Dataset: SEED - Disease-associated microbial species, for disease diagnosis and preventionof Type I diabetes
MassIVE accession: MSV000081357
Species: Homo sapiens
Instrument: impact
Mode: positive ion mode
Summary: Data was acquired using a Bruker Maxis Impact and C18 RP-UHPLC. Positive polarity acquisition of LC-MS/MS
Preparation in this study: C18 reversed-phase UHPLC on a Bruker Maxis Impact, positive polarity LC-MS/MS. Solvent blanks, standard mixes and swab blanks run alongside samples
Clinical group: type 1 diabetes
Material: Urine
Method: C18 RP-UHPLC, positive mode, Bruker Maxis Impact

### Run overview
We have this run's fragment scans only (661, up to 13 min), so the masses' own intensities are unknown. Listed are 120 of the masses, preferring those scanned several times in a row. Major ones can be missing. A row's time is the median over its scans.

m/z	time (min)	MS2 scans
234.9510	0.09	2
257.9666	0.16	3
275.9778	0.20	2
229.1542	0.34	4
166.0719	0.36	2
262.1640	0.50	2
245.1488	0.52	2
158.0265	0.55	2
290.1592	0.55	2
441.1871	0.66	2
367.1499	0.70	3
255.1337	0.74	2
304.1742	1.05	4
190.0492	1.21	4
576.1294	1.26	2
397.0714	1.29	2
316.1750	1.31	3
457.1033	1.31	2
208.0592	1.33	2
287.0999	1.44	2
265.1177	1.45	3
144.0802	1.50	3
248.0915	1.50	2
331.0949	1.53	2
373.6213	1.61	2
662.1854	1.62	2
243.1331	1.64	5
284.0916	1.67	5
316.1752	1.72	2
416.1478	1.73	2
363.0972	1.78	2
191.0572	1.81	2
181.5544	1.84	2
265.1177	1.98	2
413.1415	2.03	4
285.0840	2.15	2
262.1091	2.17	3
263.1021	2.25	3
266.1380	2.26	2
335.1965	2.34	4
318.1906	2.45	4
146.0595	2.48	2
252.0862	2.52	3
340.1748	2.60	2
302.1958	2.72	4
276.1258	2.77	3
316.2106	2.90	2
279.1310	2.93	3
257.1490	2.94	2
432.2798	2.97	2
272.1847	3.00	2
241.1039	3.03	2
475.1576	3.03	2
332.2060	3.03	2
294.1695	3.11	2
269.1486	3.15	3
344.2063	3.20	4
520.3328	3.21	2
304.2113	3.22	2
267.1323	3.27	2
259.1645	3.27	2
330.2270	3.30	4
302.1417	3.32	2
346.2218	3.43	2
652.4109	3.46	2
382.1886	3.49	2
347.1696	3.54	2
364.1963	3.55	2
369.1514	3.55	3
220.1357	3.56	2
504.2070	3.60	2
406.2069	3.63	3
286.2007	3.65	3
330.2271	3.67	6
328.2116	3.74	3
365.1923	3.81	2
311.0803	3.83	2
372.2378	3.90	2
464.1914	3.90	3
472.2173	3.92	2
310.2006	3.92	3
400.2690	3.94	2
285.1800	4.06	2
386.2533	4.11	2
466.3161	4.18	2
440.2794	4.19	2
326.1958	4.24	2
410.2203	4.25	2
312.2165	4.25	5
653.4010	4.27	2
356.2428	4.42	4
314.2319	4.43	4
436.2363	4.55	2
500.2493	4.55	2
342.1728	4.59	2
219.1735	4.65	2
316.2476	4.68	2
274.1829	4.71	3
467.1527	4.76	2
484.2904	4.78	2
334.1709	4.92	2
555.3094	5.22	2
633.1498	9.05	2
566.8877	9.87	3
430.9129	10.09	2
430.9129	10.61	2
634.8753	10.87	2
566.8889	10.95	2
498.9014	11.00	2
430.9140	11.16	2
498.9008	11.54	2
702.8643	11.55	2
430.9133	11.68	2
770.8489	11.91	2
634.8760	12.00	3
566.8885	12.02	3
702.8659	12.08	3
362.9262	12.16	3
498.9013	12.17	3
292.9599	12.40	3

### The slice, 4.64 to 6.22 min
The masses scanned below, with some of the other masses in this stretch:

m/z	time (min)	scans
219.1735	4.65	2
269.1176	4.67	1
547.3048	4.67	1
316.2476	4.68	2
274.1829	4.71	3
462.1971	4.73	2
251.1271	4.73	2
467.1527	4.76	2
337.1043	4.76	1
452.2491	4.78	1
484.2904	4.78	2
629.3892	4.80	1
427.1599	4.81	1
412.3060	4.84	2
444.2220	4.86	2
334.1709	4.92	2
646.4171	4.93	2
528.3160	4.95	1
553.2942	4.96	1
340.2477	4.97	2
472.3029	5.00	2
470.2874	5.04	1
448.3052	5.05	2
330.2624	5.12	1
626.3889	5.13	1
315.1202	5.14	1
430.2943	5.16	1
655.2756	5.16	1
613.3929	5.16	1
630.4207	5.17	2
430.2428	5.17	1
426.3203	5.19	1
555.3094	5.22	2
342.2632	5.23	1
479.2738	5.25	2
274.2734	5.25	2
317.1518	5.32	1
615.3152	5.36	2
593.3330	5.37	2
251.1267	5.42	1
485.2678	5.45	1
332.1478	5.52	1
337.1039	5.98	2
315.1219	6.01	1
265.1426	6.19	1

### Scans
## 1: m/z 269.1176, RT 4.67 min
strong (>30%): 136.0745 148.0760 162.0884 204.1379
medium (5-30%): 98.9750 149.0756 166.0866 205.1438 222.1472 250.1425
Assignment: No confident match or formula.

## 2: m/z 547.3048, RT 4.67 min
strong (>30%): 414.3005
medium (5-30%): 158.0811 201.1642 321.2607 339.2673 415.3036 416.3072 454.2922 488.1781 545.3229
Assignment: [M+NH4]+ of C26H43NO8S; a weak lead is CC(CCC(=O)NCC(=O)O)C1CCC2C3C(O)CC4CC(OS(=O)(=O)O)CCC4(C)C3CCC12C or something close to it. (p = 0.51). Likely class: Steroids and steroid derivatives.
Ranked candidates for C26H43NO8S [M+NH4]+: 0.14 CC(CCC(=O)NCC(=O)O)C1CCC2C3C(O)CC4CC(OS(=O)(=O)O)CCC4(C)C3CCC12C; 0.06 glycochenodeoxycholic acid 7-sulfate, CC(CCC(=O)NCC(=O)O)C1CCC2C3C(OS(=O)(=O)O)CC4CC(O)CCC4(C)C3CCC12C; 0.80 something else
Peak formulas, by exact mass: 414.3005 = C23H44NO3S+; 339.2673 = C24H35O+; 201.1642 = C15H21+; 158.0811 = C7H12NO3+

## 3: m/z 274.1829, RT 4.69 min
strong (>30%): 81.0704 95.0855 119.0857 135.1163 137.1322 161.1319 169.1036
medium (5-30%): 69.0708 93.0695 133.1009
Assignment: Ion formula probably C14H28NO2S+. (p = 0.76).
Peak formulas, by exact mass: 169.1036 = C10H17S+; 161.1319 = C12H17+; 137.1322 = C10H17+; 135.1163 = C10H15+; 133.1009 = C10H13+; 119.0857 = C9H11+; 95.0855 = C7H11+; 93.0695 = C7H9+; 81.0704 = C6H9+

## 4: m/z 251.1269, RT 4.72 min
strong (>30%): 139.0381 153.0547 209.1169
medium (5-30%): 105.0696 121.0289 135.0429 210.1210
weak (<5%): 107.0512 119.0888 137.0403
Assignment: Ion C14H19O4+, likely [M+H]+ of C14H18O4; structure open. (p = 0.79).
Peak formulas, by exact mass: 209.1169 = C12H17O3+; 153.0547 = C8H9O3+; 139.0381 = C7H7O3+; 135.0429 = C8H7O2+; 121.0289 = C7H5O2+; 105.0696 = C8H9+

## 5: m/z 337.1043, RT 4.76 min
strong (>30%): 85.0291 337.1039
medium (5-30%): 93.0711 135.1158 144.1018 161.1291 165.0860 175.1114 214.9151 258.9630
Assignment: Composition C18H18NaO5+; not identified further. This ion alone may not settle the call.

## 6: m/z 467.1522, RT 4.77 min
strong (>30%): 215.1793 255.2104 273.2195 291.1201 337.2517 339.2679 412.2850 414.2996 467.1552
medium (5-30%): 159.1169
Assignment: Ion C20H28NaO11+, likely [M+Na]+ of C20H28O11; structure open. This scan alone may not settle the call. (p = 0.90).
Peak formulas, by exact mass: 467.1552 = C20H28NaO11+ (precursor); 291.1201 = C14H20NaO5+; 215.1793 = C16H23+; 159.1169 = C12H15+

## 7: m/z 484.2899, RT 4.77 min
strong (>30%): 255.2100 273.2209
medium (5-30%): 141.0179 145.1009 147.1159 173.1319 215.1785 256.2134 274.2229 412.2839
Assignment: [M+NH4]+ of C25H38O8; probably Androsterone glucuronide, CC12CCC3C(CCC4CC(OC5OC(C(=O)O)C(O)C(O)C5O)CCC43C)C1CCC2=O or a near isomer. (p = 0.74). Likely class: Steroids and steroid derivatives.
Peak formulas, by exact mass: 273.2209 = C19H29O+; 255.2100 = C19H27+; 215.1785 = C16H23+; 173.1319 = C13H17+; 147.1159 = C11H15+; 145.1009 = C11H13+; 141.0179 = C6H5O4+

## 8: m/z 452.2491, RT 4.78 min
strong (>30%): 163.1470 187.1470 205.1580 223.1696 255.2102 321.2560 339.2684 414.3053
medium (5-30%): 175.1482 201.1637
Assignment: Ion formula probably C20H38NO10+. This scan alone may not settle the call. (p = 0.89).
Peak formulas, by exact mass: 255.2102 = C19H27+; 223.1696 = C14H23O2+; 205.1580 = C14H21O+; 201.1637 = C15H21+; 187.1470 = C14H19+; 175.1482 = C13H19+; 163.1470 = C12H19+

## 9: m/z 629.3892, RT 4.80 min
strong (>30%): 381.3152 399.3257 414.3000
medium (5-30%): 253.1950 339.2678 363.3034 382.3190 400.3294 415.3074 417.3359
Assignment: Ion formula probably C33H57O11+.

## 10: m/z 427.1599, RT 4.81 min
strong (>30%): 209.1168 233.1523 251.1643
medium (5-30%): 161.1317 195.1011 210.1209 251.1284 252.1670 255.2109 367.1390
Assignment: Composition C20H27O10+; not identified further. This scan alone may not settle the call. (p = 0.91).
Peak formulas, by exact mass: 367.1390 = C18H23O8+; 251.1643 = C15H23O3+; 251.1284 = C14H19O4+; 233.1523 = C15H21O2+; 209.1168 = C12H17O3+; 195.1011 = C11H15O3+; 161.1317 = C12H17+

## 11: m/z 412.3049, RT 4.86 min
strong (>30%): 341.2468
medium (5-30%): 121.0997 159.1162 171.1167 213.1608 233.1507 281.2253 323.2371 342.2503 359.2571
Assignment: Tentatively Norcholic acid, CC(CC(=O)O)C1CCC2C3C(O)CC4CC(O)CCC4(C)C3CC(O)C12C (C23H38O5, [M+NH4]+). (p = 0.52). Likely class: Steroids and steroid derivatives.
Ranked candidates for C23H38O5 [M+NH4]+: 0.52 Norcholic acid, CC(CC(=O)O)C1CCC2C3C(O)CC4CC(O)CCC4(C)C3CC(O)C12C; 0.08 CC(CCC(=O)O)C1CCC2C1C(O)CC1C2C(O)CC2CC(O)CCC21C; 0.05 CC(CCC(=O)O)C1CCC2C3C(O)CC4CC(O)CCC4C3CC(O)C12C; 0.04 Noravicholic acid, CC(CC(=O)O)C1C(O)CC2C3C(O)CC4CC(O)CCC4(C)C3CCC21C; 0.04 CC(CCC(=O)O)C1C(O)CC2C1CCC1C2C(O)CC2CC(O)CCC21C; 0.27 something else
Peak formulas, by exact mass: 359.2571 = C23H35O3+; 341.2468 = C23H33O2+; 323.2371 = C23H31O+; 281.2253 = C21H29+; 171.1167 = C13H15+; 159.1162 = C12H15+

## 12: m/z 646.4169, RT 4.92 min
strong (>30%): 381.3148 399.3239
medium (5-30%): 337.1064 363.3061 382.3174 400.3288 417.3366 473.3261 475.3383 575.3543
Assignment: Ion C33H60NO11+, likely [M+NH4]+ of C33H56O11; structure open.

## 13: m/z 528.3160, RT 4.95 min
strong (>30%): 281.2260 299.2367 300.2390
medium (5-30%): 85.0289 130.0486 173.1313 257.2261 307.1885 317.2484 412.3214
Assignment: Ion C27H46NO9+, likely [M+NH4]+ of C27H42O9; structure open. (p = 0.88). Likely class: Steroids and steroid derivatives. This scan alone may not settle the call.
Peak formulas, by exact mass: 317.2484 = C21H33O2+; 307.1885 = C18H27O4+; 299.2367 = C21H31O+; 281.2260 = C21H29+; 257.2261 = C19H29+; 173.1313 = C13H17+; 85.0289 = C4H5O2+

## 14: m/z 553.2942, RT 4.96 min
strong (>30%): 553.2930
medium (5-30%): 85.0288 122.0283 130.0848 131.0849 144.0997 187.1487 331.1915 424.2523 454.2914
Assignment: Precursor loses C5H7NO3 to 424.2523. Low-mass fragments fit 131.0849 C10H11+, 85.0288 C4H5O2+.

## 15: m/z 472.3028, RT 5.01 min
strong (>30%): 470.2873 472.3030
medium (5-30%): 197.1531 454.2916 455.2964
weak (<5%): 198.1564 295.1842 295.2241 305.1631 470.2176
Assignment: Composition C26H43NNaO5+; not identified further.

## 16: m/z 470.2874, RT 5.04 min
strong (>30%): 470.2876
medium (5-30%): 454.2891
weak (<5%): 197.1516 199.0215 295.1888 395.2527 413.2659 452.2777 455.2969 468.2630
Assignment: Composition C26H41NNaO5+; not identified further. This ion alone may not settle the call.

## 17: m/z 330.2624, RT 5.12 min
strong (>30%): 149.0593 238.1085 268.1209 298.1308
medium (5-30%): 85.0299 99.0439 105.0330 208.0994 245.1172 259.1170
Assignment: Composition C18H36NO4+; not identified further. This scan alone may not settle the call. Some main peaks are unassigned, so the spectrum may be mixed.

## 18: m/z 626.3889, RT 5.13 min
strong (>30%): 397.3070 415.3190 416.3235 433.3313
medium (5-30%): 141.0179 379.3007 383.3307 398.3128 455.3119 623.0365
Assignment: Ion formula probably C33H56NO10+. This ion alone may not settle the call. (p = 0.50).
Peak formulas, by exact mass: 433.3313 = C27H45O4+; 415.3190 = C27H43O3+; 397.3070 = C27H41O2+; 383.3307 = C27H43O+; 141.0179 = C6H5O4+

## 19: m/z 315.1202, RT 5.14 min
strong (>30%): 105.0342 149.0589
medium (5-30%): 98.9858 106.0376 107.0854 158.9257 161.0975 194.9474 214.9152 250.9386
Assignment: [M+H]+ of C18H18O5, probably Diethylene glycol dibenzoate, O=C(OCCOCCOC(=O)c1ccccc1)c1ccccc1. This scan alone may not settle the call. (p = 0.81).
Ranked candidates for C18H18O5 [M+H]+: 0.81 Diethylene glycol dibenzoate, O=C(OCCOCCOC(=O)c1ccccc1)c1ccccc1; 0.19 something else
Peak formulas, by exact mass: 149.0589 = C9H9O2+ (piece *CCOC(=O)c1ccccc1); 107.0854 = C8H11+

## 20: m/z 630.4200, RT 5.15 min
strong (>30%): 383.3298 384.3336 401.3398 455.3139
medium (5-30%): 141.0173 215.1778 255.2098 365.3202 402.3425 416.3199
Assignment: Ion formula probably C33H60NO10+. This scan alone may not settle the call.

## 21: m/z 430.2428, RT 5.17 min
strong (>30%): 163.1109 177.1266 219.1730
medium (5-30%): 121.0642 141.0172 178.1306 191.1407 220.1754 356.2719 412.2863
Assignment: No confident match or formula.

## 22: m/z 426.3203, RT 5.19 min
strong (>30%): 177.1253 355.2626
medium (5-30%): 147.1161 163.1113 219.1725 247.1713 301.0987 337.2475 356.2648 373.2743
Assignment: Ion C24H44NO5+, likely [M+NH4]+ of C24H40O5; structure open. (p = 0.90). Likely class: Steroids and steroid derivatives.
Ranked candidates for C24H40O5 [M+NH4]+: 0.26 Muricholic acid, CC(CCC(=O)O)C1CCC2C3C(O)C(O)C4CC(O)CCC4(C)C3CCC12C; 0.09 cholic acid, CC(CCC(=O)O)C1CCC2C3C(O)CC4CC(O)CCC4(C)C3CC(O)C12C; 0.07 CC(CCC(=O)O)C1CC(O)C2C3CCC4CC(O)CCC4(C)C3C(O)CC12C; 0.05 1beta,3alpha,7alpha-Trihydroxy-5beta-cholan-24-oic Acid, CC(CCC(=O)O)C1CCC2C3C(O)CC4CC(O)CC(O)C4(C)C3CCC12C; 0.04 avicholic acid, CC(CCC(=O)O)C1C(O)CC2C3C(O)CC4CC(O)CCC4(C)C3CCC21C; 0.49 something else
Peak formulas, by exact mass: 373.2743 = C24H37O3+; 355.2626 = C24H35O2+; 219.1725 = C15H23O+; 163.1113 = C11H15O+; 147.1161 = C11H15+

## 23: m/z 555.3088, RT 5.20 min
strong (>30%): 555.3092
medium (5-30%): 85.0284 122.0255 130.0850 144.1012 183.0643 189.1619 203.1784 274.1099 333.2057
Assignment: Low-mass fragments fit 85.0284 C4H5O2+. Ranked ion formulas (unconfirmed): C28H47N2O7S+ 0.09.

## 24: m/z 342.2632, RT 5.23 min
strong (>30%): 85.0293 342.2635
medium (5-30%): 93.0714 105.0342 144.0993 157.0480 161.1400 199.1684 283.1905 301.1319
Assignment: Composition C19H36NO4+; not identified further. This scan alone may not settle the call.

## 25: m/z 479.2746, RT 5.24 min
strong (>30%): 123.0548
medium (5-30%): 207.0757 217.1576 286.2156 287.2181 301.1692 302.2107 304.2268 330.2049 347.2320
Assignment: Ion formula probably C25H39N2O7+. (p = 0.59).
Peak formulas, by exact mass: 347.2320 = C20H31N2O3+; 330.2049 = C20H28NO3+; 304.2268 = C19H30NO2+; 302.2107 = C19H28NO2+; 286.2156 = C19H28NO+; 217.1576 = C15H21O+; 207.0757 = C10H11N2O3+; 123.0548 = C6H7N2O+

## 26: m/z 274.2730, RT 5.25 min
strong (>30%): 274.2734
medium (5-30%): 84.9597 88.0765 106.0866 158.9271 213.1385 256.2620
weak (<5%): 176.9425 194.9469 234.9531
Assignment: Composition C16H36NO2+; not identified further.

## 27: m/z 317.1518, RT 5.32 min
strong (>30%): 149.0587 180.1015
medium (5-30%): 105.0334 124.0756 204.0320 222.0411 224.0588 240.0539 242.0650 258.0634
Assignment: Low-mass fragments fit 124.0756 C7H10NO+. Ranked ion formulas (unconfirmed): C14H25N2O4S+ 0.09.

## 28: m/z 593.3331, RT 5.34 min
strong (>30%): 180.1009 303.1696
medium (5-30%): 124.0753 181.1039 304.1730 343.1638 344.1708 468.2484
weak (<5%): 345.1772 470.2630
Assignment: Tentatively Urobilinogen, CCC1=C(C)C(Cc2[nH]c(Cc3[nH]c(CC4NC(=O)C(C)=C4CC)c(C)c3CCC(=O)O)c(CCC(=O)O)c2C)NC1=O (C33H44N4O6, [M+H]+). (p = 0.65). Likely class: Tetrapyrroles and derivatives.
Ranked candidates for C33H44N4O6 [M+H]+: 0.65 Urobilinogen, CCC1=C(C)C(Cc2[nH]c(Cc3[nH]c(CC4NC(=O)C(C)=C4CC)c(C)c3CCC(=O)O)c(CCC(=O)O)c2C)NC1=O; 0.06 CCC1=C(C)C(Cc2[nH]c(Cc3[nH]c(CC4NC(=O)C(CC)=C4C)c(C)c3CCC(=O)O)c(CCC(=O)O)c2C)NC1=O; 0.29 something else
Peak formulas, by exact mass: 468.2484 = C26H34N3O5+; 343.1638 = C19H23N2O4+; 303.1696 = C17H23N2O3+; 180.1009 = C10H14NO2+; 124.0753 = C7H10NO+

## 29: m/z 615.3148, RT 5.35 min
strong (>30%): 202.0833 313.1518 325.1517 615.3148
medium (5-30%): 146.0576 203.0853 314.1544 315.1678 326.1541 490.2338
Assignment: Appears at about the same time as scan 28, and the two masses fit one molecule, C33H44N4O6, as [M+H]+ there and [M+Na]+ here. [M+Na]+ of C33H44N4O6, probably Urobilinogen, CCC1=C(C)C(Cc2[nH]c(Cc3[nH]c(CC4NC(=O)C(C)=C4CC)c(C)c3CCC(=O)O)c(CCC(=O)O)c2C)NC1=O. (p = 0.71). Likely class: Tetrapyrroles and derivatives.
Ranked candidates for C33H44N4O6 [M+Na]+: 0.71 Urobilinogen, CCC1=C(C)C(Cc2[nH]c(Cc3[nH]c(CC4NC(=O)C(C)=C4CC)c(C)c3CCC(=O)O)c(CCC(=O)O)c2C)NC1=O; 0.08 CCC1=C(C)C(Cc2[nH]c(Cc3[nH]c(CC4NC(=O)C(CC)=C4C)c(C)c3CCC(=O)O)c(CCC(=O)O)c2C)NC1=O; 0.21 something else
Peak formulas, by exact mass: 202.0833 = C10H13NNaO2+; 146.0576 = C7H9NNaO+

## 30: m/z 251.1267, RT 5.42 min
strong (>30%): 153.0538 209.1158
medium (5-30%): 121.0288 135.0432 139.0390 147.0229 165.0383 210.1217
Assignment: Ion C14H19O4+, likely [M+H]+ of C14H18O4; structure open. (p = 0.79).
Peak formulas, by exact mass: 209.1158 = C12H17O3+; 153.0538 = C8H9O3+; 139.0390 = C7H7O3+; 135.0432 = C8H7O2+; 121.0288 = C7H5O2+

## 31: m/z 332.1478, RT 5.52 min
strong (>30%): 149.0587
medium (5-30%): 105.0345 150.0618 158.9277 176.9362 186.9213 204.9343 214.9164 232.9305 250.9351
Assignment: [M+NH4]+ of C18H18O5, probably Diethylene glycol dibenzoate, O=C(OCCOCCOC(=O)c1ccccc1)c1ccccc1. (p = 0.87). Likely class: Benzene and substituted derivatives.
Ranked candidates for C18H18O5 [M+NH4]+: 0.87 Diethylene glycol dibenzoate, O=C(OCCOCCOC(=O)c1ccccc1)c1ccccc1; 0.04 1-(1-benzoyloxyethoxy)ethyl benzoate, CC(OC(=O)c1ccccc1)OC(C)OC(=O)c1ccccc1; 0.09 something else
Peak formulas, by exact mass: 149.0587 = C9H9O2+ (piece *CCOC(=O)c1ccccc1)

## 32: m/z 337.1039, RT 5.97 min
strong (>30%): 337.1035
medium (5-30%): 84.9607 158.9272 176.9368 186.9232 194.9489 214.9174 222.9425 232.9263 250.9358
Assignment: Composition C18H18NaO5+; not identified further. This scan alone may not settle the call.

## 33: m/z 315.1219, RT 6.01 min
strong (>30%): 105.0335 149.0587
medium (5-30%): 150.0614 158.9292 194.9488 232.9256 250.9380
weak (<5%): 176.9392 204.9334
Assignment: [M+H]+ of C18H18O5, probably Diethylene glycol dibenzoate, O=C(OCCOCCOC(=O)c1ccccc1)c1ccccc1. This scan alone may not settle the call. (p = 0.83).
Ranked candidates for C18H18O5 [M+H]+: 0.83 Diethylene glycol dibenzoate, O=C(OCCOCCOC(=O)c1ccccc1)c1ccccc1; 0.17 something else
Peak formulas, by exact mass: 149.0587 = C9H9O2+ (piece *CCOC(=O)c1ccccc1); 105.0335 = C7H5O+ benzoyl

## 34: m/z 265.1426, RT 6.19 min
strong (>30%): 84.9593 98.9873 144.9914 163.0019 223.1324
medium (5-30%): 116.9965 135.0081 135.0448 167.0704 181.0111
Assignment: Ion formula probably C15H21O4+. Some main peaks are unassigned, so the spectrum may be mixed.

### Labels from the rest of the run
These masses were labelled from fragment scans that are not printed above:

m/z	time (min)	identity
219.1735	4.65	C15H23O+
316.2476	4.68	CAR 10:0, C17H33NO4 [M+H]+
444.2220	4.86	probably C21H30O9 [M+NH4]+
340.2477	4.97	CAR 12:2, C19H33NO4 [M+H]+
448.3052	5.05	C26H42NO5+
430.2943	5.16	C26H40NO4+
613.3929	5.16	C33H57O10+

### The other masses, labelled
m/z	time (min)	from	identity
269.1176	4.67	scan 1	no label
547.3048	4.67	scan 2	tentatively CC(CCC(=O)NCC(=O)O)C1CCC2C3C(O)CC4CC(OS(=O)(=O)O)CCC4(C)C3CCC12C or an isomer, C26H43NO8S [M+NH4]+
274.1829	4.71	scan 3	tentatively C14H28NO2S+
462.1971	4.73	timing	probably [M+NH4]+ of the molecule that gives 467.1527 (C20H28O11)
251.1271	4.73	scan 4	probably C14H18O4 [M+H]+
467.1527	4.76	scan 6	probably C20H28O11 [M+Na]+
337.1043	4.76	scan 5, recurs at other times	probably C18H18NaO5+ (perhaps background, or a peak's tail)
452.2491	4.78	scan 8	tentatively C20H38NO10+
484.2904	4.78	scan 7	likely Androsterone glucuronide or an isomer, C25H38O8 [M+NH4]+
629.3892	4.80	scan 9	tentatively C33H57O11+
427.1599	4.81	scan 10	probably C20H27O10+
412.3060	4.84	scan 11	tentatively Norcholic acid, C23H38O5 [M+NH4]+
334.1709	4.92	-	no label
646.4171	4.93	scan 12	probably C33H56O11 [M+NH4]+
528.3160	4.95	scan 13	probably C27H42O9 [M+NH4]+
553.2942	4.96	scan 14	no label
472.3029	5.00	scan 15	probably C26H43NNaO5+
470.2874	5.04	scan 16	probably C26H41NNaO5+
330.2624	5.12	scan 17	probably C18H36NO4+ (the spectrum may be mixed)
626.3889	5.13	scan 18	tentatively C33H56NO10+
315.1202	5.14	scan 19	likely Diethylene glycol dibenzoate, C18H18O5 [M+H]+, usually a lab contaminant
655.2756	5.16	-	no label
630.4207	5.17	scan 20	tentatively C33H60NO10+
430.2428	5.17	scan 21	no label
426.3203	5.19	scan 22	probably C24H40O5 [M+NH4]+
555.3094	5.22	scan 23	no label
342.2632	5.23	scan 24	probably C19H36NO4+
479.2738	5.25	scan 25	tentatively C25H39N2O7+
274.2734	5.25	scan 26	probably C16H36NO2+
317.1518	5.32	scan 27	no label
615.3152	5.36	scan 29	likely Urobilinogen, C33H44N4O6 [M+Na]+
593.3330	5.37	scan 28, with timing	probably [M+H]+ of the molecule that gives 615.3152 (likely Urobilinogen)
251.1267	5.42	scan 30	probably C14H18O4 [M+H]+
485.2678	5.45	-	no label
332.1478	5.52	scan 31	likely Diethylene glycol dibenzoate, C18H18O5 [M+NH4]+, usually a lab contaminant
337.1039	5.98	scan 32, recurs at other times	probably C18H18NaO5+ (perhaps background, or a peak's tail)
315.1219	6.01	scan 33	likely Diethylene glycol dibenzoate, C18H18O5 [M+H]+, usually a lab contaminant
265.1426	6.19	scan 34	tentatively C15H21O4+ (the spectrum may be mixed)

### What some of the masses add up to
- At 4.76 min, 2 masses probably come from one molecule, C20H28O11: 467.1527 [M+Na]+ and 462.1971 [M+NH4]+.
- At 5.36 min, 2 masses probably come from one molecule, likely Urobilinogen (C33H44N4O6): 615.3152 [M+Na]+ and 593.3330 [M+H]+.